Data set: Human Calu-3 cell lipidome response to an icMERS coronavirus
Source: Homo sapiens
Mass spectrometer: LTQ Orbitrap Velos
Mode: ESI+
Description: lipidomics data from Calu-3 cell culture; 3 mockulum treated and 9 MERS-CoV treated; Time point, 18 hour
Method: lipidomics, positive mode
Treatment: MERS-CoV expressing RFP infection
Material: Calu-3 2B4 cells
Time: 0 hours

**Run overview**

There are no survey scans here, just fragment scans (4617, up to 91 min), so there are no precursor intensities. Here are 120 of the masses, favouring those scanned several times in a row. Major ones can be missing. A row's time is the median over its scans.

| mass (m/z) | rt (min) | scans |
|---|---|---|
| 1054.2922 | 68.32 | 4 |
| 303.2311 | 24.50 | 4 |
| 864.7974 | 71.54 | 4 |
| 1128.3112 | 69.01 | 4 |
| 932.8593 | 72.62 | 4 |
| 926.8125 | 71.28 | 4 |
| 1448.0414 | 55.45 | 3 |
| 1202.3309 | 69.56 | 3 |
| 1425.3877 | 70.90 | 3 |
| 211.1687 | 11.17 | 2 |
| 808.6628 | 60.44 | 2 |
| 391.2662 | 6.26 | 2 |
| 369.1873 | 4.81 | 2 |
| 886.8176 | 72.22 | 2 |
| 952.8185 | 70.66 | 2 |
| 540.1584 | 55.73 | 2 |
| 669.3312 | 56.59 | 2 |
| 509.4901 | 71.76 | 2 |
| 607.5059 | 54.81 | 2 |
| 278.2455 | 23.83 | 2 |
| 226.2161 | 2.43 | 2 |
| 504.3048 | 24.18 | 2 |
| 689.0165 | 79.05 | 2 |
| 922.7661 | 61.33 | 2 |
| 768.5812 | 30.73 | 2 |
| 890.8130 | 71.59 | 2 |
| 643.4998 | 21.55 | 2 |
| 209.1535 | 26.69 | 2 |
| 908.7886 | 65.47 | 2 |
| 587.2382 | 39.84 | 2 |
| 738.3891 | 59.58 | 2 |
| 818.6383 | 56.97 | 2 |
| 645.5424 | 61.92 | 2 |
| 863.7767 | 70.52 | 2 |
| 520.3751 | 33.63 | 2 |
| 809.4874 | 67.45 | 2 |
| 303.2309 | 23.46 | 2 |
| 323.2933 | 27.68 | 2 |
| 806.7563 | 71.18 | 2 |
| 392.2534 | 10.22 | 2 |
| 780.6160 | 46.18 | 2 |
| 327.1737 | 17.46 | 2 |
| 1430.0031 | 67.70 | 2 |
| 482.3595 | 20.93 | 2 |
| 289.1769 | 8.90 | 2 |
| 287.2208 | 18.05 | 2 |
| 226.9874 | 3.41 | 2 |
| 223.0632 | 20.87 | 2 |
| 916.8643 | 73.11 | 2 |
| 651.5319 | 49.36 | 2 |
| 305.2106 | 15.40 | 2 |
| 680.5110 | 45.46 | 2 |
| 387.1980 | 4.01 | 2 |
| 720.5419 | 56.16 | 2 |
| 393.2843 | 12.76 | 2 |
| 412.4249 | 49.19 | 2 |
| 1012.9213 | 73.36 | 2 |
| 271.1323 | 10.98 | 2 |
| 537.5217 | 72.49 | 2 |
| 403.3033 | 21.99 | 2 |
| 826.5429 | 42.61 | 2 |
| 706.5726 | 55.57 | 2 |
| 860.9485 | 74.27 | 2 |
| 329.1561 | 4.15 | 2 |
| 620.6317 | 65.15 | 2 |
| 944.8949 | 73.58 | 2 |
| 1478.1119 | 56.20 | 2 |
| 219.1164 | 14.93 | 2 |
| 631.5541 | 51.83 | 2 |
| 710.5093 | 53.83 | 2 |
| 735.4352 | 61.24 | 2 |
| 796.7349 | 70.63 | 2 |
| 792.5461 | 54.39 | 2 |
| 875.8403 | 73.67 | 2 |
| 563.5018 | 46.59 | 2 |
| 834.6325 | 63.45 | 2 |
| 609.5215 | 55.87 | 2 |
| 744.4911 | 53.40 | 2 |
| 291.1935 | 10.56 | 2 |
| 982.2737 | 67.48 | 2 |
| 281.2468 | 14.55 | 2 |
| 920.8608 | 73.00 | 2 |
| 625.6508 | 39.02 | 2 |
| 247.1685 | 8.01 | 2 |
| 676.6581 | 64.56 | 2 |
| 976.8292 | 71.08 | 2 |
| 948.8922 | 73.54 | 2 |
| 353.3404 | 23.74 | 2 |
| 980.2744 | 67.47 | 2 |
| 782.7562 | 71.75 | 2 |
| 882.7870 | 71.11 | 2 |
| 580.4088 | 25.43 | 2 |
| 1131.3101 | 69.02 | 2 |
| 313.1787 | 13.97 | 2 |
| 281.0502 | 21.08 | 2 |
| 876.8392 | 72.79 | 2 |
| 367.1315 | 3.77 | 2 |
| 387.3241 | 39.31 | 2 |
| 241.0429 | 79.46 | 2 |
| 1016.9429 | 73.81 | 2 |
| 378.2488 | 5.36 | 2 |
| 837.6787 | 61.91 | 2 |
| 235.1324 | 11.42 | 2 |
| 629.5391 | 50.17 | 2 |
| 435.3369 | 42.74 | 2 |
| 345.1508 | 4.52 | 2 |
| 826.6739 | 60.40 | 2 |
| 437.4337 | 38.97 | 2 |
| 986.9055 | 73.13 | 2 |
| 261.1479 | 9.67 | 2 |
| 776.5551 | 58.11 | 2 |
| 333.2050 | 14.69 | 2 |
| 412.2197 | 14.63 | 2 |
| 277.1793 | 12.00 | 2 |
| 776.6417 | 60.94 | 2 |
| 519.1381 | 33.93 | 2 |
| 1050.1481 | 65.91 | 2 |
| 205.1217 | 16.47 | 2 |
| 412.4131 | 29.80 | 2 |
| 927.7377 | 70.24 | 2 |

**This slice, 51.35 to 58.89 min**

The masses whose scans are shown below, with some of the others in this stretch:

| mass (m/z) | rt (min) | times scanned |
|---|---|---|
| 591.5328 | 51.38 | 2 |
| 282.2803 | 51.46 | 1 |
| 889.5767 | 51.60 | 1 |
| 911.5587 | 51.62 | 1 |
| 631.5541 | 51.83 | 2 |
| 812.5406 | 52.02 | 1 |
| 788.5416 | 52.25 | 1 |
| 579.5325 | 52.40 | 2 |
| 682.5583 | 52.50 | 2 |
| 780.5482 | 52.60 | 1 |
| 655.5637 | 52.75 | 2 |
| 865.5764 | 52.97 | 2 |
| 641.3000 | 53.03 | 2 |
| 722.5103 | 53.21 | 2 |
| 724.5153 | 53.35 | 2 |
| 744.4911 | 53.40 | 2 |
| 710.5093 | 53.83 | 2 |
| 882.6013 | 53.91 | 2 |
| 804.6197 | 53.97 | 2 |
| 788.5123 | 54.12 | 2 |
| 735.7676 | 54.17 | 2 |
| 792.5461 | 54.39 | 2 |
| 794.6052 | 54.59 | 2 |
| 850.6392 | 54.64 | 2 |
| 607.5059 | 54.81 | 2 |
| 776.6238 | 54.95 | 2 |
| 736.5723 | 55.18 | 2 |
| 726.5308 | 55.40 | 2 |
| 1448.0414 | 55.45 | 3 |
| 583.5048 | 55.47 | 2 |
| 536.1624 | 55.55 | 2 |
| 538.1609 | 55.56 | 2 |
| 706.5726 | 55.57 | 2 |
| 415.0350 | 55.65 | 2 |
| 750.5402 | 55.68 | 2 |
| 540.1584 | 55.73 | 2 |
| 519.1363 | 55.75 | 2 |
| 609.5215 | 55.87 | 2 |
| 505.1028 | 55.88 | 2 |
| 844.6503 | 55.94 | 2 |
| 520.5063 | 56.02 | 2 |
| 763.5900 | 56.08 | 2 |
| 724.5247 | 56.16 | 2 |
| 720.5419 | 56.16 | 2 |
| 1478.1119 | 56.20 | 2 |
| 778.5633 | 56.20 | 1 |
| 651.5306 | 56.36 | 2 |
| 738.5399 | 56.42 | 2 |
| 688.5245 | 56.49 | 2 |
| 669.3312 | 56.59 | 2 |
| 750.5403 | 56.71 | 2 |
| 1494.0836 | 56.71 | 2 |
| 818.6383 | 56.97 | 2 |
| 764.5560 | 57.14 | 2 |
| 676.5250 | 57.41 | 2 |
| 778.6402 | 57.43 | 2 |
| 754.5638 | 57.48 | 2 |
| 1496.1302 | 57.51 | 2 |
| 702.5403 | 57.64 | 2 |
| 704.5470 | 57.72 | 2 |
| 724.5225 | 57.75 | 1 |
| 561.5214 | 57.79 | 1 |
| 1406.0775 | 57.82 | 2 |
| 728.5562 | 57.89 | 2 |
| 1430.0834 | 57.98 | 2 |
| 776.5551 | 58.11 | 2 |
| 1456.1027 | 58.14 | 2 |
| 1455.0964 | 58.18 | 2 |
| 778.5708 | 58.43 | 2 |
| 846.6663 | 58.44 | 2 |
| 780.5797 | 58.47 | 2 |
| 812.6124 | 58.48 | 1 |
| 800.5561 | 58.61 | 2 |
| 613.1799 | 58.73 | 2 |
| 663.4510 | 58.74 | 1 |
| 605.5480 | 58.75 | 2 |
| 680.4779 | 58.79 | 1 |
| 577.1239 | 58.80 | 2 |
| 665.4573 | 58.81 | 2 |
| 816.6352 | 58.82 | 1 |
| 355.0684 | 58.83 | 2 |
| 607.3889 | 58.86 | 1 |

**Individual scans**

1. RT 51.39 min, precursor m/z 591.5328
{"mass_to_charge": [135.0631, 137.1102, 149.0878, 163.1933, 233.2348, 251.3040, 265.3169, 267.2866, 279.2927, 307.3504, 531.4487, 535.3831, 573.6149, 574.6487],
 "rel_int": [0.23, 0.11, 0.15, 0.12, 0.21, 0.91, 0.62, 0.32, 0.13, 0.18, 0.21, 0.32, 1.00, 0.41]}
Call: Ion formula probably C38H71O4+.

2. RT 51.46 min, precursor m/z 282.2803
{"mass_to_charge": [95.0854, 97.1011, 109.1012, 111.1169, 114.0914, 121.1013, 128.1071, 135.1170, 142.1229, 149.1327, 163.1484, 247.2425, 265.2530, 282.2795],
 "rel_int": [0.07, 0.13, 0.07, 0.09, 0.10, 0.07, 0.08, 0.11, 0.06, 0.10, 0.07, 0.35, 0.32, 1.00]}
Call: By mass alone: 142.1229 C8H16NO+, 128.1071 C7H14NO+, 114.0914 C6H12NO+, 111.1169 C8H15+, 109.1012 C8H13+, 97.1011 C7H13+, 95.0854 C7H11+.

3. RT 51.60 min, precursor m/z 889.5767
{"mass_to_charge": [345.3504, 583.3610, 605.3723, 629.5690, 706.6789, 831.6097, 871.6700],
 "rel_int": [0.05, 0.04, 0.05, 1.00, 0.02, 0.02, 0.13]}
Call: Ion C47H86O13P+, likely [M+H]+ of C47H85O13P; structure open. This scan alone may not settle the call.
Fragment ions:
- m/z 345.3504 C25H45+
- m/z 629.5690 C38H77O6+

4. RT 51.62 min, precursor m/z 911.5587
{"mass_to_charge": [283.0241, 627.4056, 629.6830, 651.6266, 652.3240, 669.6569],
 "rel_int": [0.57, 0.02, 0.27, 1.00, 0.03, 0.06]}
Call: Appears at about the same time as scan 3, and the two masses fit one molecule, C47H85O13P, as [M+H]+ there and [M+Na]+ here. The ion is then C47H85NaO13P+.
Fragment ions:
- m/z 651.6266 C42H83O4+

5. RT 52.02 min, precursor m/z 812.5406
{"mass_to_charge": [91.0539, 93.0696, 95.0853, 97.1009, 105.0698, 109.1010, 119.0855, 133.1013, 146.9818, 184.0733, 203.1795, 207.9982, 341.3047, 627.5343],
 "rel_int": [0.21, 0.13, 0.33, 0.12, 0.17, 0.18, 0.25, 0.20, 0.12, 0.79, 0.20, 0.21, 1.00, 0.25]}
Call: Ion C44H79NO10P+, likely [M+H]+ of C44H78NO10P; structure open. Class: Glycerophospholipids.
Fragment ions:
- m/z 91.0539 C7H7+
- m/z 93.0696 C7H9+
- m/z 95.0853 C7H11+
- m/z 97.1009 C7H13+
- m/z 105.0698 C8H9+
- m/z 109.1010 C8H13+
- m/z 119.0855 C9H11+
- m/z 133.1013 C10H13+
- m/z 184.0733 C5H15NO4P+
- m/z 203.1795 C15H23+
- m/z 341.3047 C21H41O3+
- m/z 627.5343 C41H71O4+

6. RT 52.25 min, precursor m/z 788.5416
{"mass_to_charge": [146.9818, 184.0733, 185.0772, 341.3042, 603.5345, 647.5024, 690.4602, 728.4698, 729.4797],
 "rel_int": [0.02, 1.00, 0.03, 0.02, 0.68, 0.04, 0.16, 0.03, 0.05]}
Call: Ion C42H79NO10P+, likely [M+H]+ of C42H78NO10P; structure open. Class: Glycerophospholipids.
Fragment ions:
- m/z 184.0733 C5H15NO4P+
- m/z 603.5345 C39H71O4+
- m/z 690.4602 C40H67O7P+•

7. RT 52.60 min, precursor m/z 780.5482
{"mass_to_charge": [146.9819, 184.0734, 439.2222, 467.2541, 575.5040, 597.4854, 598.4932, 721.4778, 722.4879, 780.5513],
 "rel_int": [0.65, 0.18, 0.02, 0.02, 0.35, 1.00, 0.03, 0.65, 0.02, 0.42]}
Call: Ion C42H80NNaO8P+, likely [M+Na]+ of C42H80NO8P; structure open. Class: Glycerophospholipids.
Fragment ions:
- m/z 146.9819 C2H5NaO4P+
- m/z 575.5040 C37H67O4+
- m/z 721.4778 C39H71NaO8P+ loss of C3H9N
- m/z 780.5513 C42H80NNaO8P+ (precursor)

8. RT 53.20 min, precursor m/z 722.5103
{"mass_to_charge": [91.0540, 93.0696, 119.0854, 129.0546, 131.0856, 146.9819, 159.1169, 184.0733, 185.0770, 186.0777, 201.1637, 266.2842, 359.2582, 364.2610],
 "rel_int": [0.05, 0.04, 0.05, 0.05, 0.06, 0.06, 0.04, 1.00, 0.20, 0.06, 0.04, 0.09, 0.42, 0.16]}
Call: Ion formula C41H73NO7P+; adduct and structure open.
Fragment ions:
- m/z 91.0540 C7H7+
- m/z 93.0696 C7H9+
- m/z 119.0854 C9H11+
- m/z 129.0546 C6H9O3+
- m/z 131.0856 C10H11+
- m/z 184.0733 C5H15NO4P+
- m/z 201.1637 C15H21+
- m/z 266.2842 C18H36N+
- m/z 359.2582 C23H35O3+
- m/z 364.2610 C18H39NO4P+

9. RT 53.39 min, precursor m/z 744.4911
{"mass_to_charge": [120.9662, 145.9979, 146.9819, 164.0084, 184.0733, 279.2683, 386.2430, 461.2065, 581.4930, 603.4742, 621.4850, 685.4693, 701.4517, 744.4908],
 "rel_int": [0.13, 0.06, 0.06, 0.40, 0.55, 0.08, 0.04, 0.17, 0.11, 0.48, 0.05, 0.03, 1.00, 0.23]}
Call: Ion formula C41H72NNaO7P+; adduct and structure open.
Fragment ions:
- m/z 145.9979 C2H6NNaO3P+
- m/z 146.9819 C2H5NaO4P+
- m/z 164.0084 C2H8NNaO4P+
- m/z 279.2683 C19H35O+
- m/z 386.2430 C18H38NNaO4P+
- m/z 461.2065 C23H35NaO6P+
- m/z 603.4742 C39H64NaO3+
- m/z 701.4517 C39H67NaO7P+ loss of C2H5N
- m/z 744.4908 C41H72NNaO7P+ (precursor)

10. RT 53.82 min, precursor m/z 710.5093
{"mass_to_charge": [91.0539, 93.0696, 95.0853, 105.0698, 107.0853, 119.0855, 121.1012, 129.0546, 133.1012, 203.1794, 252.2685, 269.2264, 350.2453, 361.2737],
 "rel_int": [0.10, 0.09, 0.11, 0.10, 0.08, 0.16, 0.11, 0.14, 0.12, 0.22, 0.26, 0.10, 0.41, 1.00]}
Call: Ion formula C40H73NO7P+; adduct and structure open. Class: Glycerophospholipids.
Fragment ions:
- m/z 91.0539 C7H7+
- m/z 93.0696 C7H9+
- m/z 95.0853 C7H11+
- m/z 105.0698 C8H9+
- m/z 107.0853 C8H11+
- m/z 119.0855 C9H11+
- m/z 121.1012 C9H13+
- m/z 129.0546 C6H9O3+
- m/z 133.1012 C10H13+
- m/z 203.1794 C15H23+
- m/z 252.2685 C17H34N+
- m/z 269.2264 C20H29+
- m/z 350.2453 C17H37NO4P+
- m/z 361.2737 C23H37O3+

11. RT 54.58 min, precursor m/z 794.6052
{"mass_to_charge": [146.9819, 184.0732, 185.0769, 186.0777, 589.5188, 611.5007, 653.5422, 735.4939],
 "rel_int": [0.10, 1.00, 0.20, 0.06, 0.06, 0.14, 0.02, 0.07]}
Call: Ion C46H85NO7P+, likely [M+H]+ of C46H84NO7P; structure open. Class: Glycerophospholipids.
Fragment ions:
- m/z 184.0732 C5H15NO4P+
- m/z 589.5188 C38H69O4+

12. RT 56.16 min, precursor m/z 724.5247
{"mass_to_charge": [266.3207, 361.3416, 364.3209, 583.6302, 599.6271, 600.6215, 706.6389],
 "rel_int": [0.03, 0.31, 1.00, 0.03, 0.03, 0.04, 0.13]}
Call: Ion formula C41H75NO7P+; adduct and structure open. This scan alone may not settle the call.
Fragment ions:
- m/z 364.3209 C23H42NO2+

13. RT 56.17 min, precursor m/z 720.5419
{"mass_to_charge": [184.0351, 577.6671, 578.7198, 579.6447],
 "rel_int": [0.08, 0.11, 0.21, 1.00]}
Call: Ion formula probably C39H77NO8P+. The selected precursor is its M+2 isotope peak.

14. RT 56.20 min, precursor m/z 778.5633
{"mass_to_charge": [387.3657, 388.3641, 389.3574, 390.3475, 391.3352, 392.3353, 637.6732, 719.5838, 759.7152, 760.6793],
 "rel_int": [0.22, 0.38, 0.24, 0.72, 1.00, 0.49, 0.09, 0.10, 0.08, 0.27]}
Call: Ion formula probably C45H79NO7P+. The selected precursor is its M+2 isotope peak.

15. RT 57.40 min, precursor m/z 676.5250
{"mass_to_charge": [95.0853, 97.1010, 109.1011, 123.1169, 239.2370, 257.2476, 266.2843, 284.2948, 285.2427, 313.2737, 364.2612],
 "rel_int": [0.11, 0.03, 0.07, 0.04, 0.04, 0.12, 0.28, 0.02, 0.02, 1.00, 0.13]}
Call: Ion C37H75NO7P+, likely [M+H]+ of C37H74NO7P; structure open. Class: Glycerophospholipids.
Fragment ions:
- m/z 95.0853 C7H11+
- m/z 109.1011 C8H13+
- m/z 239.2370 C16H31O+
- m/z 257.2476 C16H33O2+
- m/z 266.2843 C18H36N+
- m/z 313.2737 C19H37O3+
- m/z 364.2612 C18H39NO4P+

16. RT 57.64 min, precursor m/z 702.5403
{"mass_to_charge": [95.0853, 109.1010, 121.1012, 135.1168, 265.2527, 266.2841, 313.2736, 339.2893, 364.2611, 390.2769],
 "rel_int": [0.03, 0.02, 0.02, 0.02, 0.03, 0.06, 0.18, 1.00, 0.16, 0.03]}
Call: Ion C39H77NO7P+, likely [M+H]+ of C39H76NO7P; structure open.
Fragment ions:
- m/z 266.2841 C18H36N+
- m/z 313.2736 C19H37O3+
- m/z 339.2893 C21H39O3+
- m/z 364.2611 C18H39NO4P+

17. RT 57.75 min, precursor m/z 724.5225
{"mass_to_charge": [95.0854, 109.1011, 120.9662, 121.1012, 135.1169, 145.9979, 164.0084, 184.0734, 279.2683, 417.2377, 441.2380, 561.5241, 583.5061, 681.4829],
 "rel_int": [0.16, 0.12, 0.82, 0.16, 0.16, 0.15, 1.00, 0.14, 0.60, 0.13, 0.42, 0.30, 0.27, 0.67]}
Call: Ion formula C39H76NNaO7P+; adduct and structure open. Class: Glycerophospholipids.
Fragment ions:
- m/z 95.0854 C7H11+
- m/z 109.1011 C8H13+
- m/z 121.1012 C9H13+
- m/z 135.1169 C10H15+
- m/z 145.9979 C2H6NNaO3P+
- m/z 164.0084 C2H8NNaO4P+
- m/z 279.2683 C19H35O+
- m/z 417.2377 C19H39NaO6P+
- m/z 441.2380 C21H39NaO6P+
- m/z 583.5061 C37H68NaO3+
- m/z 681.4829 C37H71NaO7P+ loss of C2H5N

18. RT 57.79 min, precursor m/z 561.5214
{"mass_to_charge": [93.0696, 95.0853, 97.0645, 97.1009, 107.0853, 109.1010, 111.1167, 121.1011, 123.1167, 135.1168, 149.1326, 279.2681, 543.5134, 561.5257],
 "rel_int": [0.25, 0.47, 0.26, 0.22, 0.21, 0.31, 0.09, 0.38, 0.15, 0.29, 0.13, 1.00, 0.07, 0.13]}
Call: Ion formula probably C37H69O3+.
Fragment ions:
- m/z 93.0696 C7H9+
- m/z 95.0853 C7H11+
- m/z 97.0645 C6H9O+
- m/z 97.1009 C7H13+
- m/z 107.0853 C8H11+
- m/z 109.1010 C8H13+
- m/z 111.1167 C8H15+
- m/z 121.1011 C9H13+
- m/z 123.1167 C9H15+
- m/z 135.1168 C10H15+
- m/z 149.1326 C11H17+
- m/z 279.2681 C19H35O+
- m/z 543.5134 C37H67O2+ loss of H2O
- m/z 561.5257 C37H69O3+ (precursor)

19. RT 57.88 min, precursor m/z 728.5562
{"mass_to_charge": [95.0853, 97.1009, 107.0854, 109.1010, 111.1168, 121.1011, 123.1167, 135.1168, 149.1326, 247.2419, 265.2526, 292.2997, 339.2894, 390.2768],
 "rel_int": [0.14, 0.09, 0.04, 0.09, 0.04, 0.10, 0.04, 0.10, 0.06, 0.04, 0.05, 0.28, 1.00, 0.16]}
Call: Ion C41H79NO7P+, likely [M+H]+ of C41H78NO7P; structure open.
Fragment ions:
- m/z 95.0853 C7H11+
- m/z 97.1009 C7H13+
- m/z 109.1010 C8H13+
- m/z 111.1168 C8H15+
- m/z 121.1011 C9H13+
- m/z 123.1167 C9H15+
- m/z 135.1168 C10H15+
- m/z 149.1326 C11H17+
- m/z 265.2526 C18H33O+
- m/z 292.2997 C20H38N+
- m/z 339.2894 C21H39O3+
- m/z 390.2768 C20H41NO4P+

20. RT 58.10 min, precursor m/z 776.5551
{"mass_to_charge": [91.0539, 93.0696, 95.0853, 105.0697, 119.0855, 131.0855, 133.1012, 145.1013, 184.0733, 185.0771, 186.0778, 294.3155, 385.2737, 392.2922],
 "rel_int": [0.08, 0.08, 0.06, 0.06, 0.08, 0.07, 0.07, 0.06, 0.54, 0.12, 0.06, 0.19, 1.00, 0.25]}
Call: Ion formula C45H79NO7P+; adduct and structure open. Class: Glycerophospholipids.
Fragment ions:
- m/z 91.0539 C7H7+
- m/z 93.0696 C7H9+
- m/z 95.0853 C7H11+
- m/z 105.0697 C8H9+
- m/z 119.0855 C9H11+
- m/z 131.0855 C10H11+
- m/z 133.1012 C10H13+
- m/z 145.1013 C11H13+
- m/z 184.0733 C5H15NO4P+
- m/z 294.3155 C20H40N+
- m/z 385.2737 C25H37O3+
- m/z 392.2922 C20H43NO4P+

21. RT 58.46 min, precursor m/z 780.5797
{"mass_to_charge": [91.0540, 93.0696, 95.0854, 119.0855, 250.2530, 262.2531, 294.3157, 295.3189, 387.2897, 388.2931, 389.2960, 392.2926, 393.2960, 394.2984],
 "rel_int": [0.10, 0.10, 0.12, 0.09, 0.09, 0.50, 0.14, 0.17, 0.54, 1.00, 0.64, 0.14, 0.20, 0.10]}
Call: Ion formula probably C45H81NO7P+. The selected precursor is its M+2 isotope peak.

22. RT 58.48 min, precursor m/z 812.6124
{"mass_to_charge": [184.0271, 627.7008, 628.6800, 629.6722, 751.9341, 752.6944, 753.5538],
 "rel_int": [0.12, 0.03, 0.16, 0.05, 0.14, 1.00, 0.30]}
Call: Ion formula probably C46H87NO8P+. This scan alone may not settle the call. Much of the strong signal is not assigned to this ion.

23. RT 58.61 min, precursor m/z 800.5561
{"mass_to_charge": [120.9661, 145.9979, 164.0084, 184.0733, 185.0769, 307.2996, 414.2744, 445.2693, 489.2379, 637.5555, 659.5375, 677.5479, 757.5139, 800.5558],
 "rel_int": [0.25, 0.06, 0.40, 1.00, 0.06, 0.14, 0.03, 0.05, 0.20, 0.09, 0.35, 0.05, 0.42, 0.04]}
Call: Ion formula probably C45H80NNaO7P+.
Fragment ions:
- m/z 145.9979 C2H6NNaO3P+
- m/z 164.0084 C2H8NNaO4P+
- m/z 307.2996 C21H39O+
- m/z 489.2379 C25H39NaO6P+
- m/z 757.5139 C43H75NaO7P+ loss of C2H5N
- m/z 800.5558 C45H80NNaO7P+ (precursor)

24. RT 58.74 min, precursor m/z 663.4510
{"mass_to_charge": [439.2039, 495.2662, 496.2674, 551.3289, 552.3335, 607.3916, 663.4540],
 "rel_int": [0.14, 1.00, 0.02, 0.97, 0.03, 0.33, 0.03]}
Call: [M+H]+ of C42H63O4P; probably Tris(2,4-di-tert-butylphenyl)phosphate, CC(C)(C)c1ccc(OP(=O)(Oc2ccc(C(C)(C)C)cc2C(C)(C)C)Oc2ccc(C(C)(C)C)cc2C(C)(C)C)c(C(C)(C)C)c1 or a near isomer.
Fragment ions:
- m/z 439.2039 C26H32O4P+
- m/z 495.2662 C30H40O4P+
- m/z 551.3289 C34H48O4P+
- m/z 607.3916 C38H56O4P+ loss of C4H8
- m/z 663.4540 C42H64O4P+ (precursor)
Chance of each structure for C42H63O4P [M+H]+:
- Tris(2,4-di-tert-butylphenyl)phosphate, CC(C)(C)c1ccc(OP(=O)(Oc2ccc(C(C)(C)C)cc2C(C)(C)C)Oc2ccc(C(C)(C)C)cc2C(C)(C)C)c(C(C)(C)C)c1: 40%
- tris(3,5-ditert-butylphenyl) phosphate, CC(C)(C)c1cc(OP(=O)(Oc2cc(C(C)(C)C)cc(C(C)(C)C)c2)Oc2cc(C(C)(C)C)cc(C(C)(C)C)c2)cc(C(C)(C)C)c1: 4%
- not listed: 56%

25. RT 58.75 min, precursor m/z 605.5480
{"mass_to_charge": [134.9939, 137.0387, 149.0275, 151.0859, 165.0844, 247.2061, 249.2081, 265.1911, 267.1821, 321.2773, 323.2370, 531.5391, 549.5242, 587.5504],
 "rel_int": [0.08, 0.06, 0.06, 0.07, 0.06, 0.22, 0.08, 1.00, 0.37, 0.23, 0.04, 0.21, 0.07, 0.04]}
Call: Ion formula C39H73O4+; adduct and structure open. This scan alone may not settle the call.

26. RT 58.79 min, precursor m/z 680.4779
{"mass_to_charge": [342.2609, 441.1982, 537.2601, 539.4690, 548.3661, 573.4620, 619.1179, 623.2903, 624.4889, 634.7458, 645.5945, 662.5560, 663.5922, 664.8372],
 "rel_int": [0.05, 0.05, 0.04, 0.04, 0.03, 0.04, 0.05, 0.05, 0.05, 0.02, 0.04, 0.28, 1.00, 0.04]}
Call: Ion formula probably C42H67NO4P+. This ion alone may not settle the call. Much of the strong signal is not assigned to this ion.

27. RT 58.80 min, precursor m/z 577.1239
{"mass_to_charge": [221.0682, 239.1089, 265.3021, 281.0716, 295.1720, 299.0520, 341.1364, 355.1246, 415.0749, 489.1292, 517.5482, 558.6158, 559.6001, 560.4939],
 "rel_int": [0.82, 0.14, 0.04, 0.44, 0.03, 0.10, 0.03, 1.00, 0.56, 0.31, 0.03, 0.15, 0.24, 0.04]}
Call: Reads as siloxane background ion. This scan alone may not settle the call.

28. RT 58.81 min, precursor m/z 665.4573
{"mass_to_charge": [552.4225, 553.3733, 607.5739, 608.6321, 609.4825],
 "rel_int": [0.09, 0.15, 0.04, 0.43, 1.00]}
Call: Ion formula probably C42H64O4P+. The selected precursor is its M+2 isotope peak.

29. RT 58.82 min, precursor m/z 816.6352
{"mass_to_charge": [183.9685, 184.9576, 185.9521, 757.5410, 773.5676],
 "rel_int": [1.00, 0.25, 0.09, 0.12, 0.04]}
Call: Ion formula probably C46H89NO8P+. The selected precursor is its M+2 isotope peak.

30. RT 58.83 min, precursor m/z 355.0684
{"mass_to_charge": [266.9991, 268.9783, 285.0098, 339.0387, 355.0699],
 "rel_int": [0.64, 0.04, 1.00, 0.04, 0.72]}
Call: Reads as siloxane background ion.

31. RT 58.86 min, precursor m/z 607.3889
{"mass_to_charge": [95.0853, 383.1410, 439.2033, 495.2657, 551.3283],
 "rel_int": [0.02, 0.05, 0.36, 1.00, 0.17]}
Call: Ion C38H56O4P+, likely [M+H]+ of C38H55O4P; structure open. Class: Organic phosphoric acids and derivatives.
Fragment ions:
- m/z 383.1410 C22H24O4P+
- m/z 439.2033 C26H32O4P+
- m/z 495.2657 C30H40O4P+
- m/z 551.3283 C34H48O4P+ loss of C4H8
Chance of each structure for C38H55O4P [M+H]+:
- CC(C)(C)c1ccc(OP(=O)(Oc2ccc(C(C)(C)C)cc2C(C)(C)C)Oc2ccc(C(C)(C)C)cc2C(C)(C)C)cc1 (in silico): 16%
- (2-tert-butylphenyl) bis(2,4-ditert-butylphenyl) phosphate, CC(C)(C)c1ccc(OP(=O)(Oc2ccccc2C(C)(C)C)Oc2ccc(C(C)(C)C)cc2C(C)(C)C)c(C(C)(C)C)c1: 4%
- not listed: 80%

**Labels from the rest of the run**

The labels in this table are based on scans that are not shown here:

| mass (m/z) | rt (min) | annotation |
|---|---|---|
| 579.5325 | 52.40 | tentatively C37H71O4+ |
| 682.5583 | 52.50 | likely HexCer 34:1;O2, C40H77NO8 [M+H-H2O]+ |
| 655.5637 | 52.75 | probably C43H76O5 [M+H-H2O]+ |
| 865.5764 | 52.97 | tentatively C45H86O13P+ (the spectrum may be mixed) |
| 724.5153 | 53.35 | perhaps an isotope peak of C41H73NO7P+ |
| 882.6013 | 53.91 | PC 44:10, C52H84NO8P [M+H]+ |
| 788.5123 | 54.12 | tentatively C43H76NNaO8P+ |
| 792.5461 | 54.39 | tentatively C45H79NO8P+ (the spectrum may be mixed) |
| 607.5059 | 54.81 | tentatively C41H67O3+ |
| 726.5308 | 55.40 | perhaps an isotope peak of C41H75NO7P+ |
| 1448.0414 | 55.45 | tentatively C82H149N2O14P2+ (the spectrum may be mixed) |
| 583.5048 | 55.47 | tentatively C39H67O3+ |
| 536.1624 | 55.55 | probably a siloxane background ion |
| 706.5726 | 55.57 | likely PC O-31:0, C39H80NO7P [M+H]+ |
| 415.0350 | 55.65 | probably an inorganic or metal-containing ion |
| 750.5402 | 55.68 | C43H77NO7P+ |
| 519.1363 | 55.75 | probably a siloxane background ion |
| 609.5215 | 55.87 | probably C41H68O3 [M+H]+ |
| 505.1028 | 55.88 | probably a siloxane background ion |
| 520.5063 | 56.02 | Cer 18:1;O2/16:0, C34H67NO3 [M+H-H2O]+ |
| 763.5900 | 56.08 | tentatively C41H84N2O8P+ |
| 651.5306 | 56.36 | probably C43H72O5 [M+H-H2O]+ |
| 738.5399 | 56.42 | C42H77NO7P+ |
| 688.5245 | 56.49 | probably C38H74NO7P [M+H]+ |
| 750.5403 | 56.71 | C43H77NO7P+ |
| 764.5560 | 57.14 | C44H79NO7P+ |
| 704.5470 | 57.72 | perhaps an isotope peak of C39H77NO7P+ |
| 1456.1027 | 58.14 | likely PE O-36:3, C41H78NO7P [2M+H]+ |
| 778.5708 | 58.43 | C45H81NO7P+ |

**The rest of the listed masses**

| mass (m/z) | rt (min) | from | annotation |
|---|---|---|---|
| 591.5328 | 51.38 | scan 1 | tentatively C38H71O4+ |
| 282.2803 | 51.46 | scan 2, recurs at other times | unlabelled (perhaps background, or a peak's tail) |
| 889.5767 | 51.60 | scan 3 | probably C47H85O13P [M+H]+ |
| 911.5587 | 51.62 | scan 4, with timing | probably [M+Na]+ of the molecule that gives 889.5767 (C47H85O13P) |
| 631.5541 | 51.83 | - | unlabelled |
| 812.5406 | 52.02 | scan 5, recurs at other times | probably C44H78NO10P [M+H]+ (perhaps background, or a peak's tail) |
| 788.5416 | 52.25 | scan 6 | probably C42H78NO10P [M+H]+ |
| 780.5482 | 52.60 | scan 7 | probably C42H80NO8P [M+Na]+ |
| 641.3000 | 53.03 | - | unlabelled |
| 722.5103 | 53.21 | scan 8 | C41H73NO7P+ |
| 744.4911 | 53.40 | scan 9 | C41H72NNaO7P+ |
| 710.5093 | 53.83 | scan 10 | C40H73NO7P+ |
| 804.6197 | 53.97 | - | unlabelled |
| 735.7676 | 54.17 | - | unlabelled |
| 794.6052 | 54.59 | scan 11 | probably C46H84NO7P [M+H]+ |
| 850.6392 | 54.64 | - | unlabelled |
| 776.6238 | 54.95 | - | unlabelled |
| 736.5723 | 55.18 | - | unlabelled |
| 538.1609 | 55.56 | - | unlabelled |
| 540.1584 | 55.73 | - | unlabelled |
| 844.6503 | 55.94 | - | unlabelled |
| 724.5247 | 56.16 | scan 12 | probably C41H75NO7P+ |
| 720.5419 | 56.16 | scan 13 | perhaps an isotope peak of C39H77NO8P+ |
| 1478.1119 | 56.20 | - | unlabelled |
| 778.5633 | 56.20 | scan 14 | perhaps an isotope peak of C45H79NO7P+ |
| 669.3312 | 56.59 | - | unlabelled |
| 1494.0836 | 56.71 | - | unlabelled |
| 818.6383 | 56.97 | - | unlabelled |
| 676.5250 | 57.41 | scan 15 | probably C37H74NO7P [M+H]+ |
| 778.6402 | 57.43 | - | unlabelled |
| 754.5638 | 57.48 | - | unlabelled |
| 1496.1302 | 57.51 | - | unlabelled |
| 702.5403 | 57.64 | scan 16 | probably C39H76NO7P [M+H]+ |
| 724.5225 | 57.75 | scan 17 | C39H76NNaO7P+ |
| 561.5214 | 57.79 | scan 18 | tentatively C37H69O3+ |
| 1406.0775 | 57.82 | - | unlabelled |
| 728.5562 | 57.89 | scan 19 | probably C41H78NO7P [M+H]+ |
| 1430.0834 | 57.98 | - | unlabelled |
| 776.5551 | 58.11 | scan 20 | C45H79NO7P+ |
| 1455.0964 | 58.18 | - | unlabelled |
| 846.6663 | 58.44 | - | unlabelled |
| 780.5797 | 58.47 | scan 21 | perhaps an isotope peak of C45H81NO7P+ |
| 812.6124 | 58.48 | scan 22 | tentatively C46H87NO8P+ (the spectrum may be mixed) |
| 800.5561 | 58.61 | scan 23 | tentatively C45H80NNaO7P+ |
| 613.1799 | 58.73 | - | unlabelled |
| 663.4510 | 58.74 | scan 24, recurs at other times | likely Tris(2,4-di-tert-butylphenyl)phosphate or an isomer, C42H63O4P [M+H]+, usually a lab contaminant (perhaps background, or a peak's tail) |
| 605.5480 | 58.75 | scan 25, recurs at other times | probably C39H73O4+ (perhaps background, or a peak's tail) |
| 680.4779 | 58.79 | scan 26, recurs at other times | tentatively C42H67NO4P+ (the spectrum may be mixed) (perhaps background, or a peak's tail) |
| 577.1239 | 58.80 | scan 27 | probably a siloxane background ion |
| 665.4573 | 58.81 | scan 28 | perhaps an isotope peak of C42H64O4P+ |
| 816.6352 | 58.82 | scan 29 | perhaps an isotope peak of C46H89NO8P+ |
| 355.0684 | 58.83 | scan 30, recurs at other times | probably a siloxane background ion (perhaps background, or a peak's tail) |
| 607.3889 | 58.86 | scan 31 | probably C38H55O4P [M+H]+ |

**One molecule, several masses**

- At 51.60 min, 2 masses probably come from one molecule, C47H85O13P: 889.5767 [M+H]+ and 911.5587 [M+Na]+.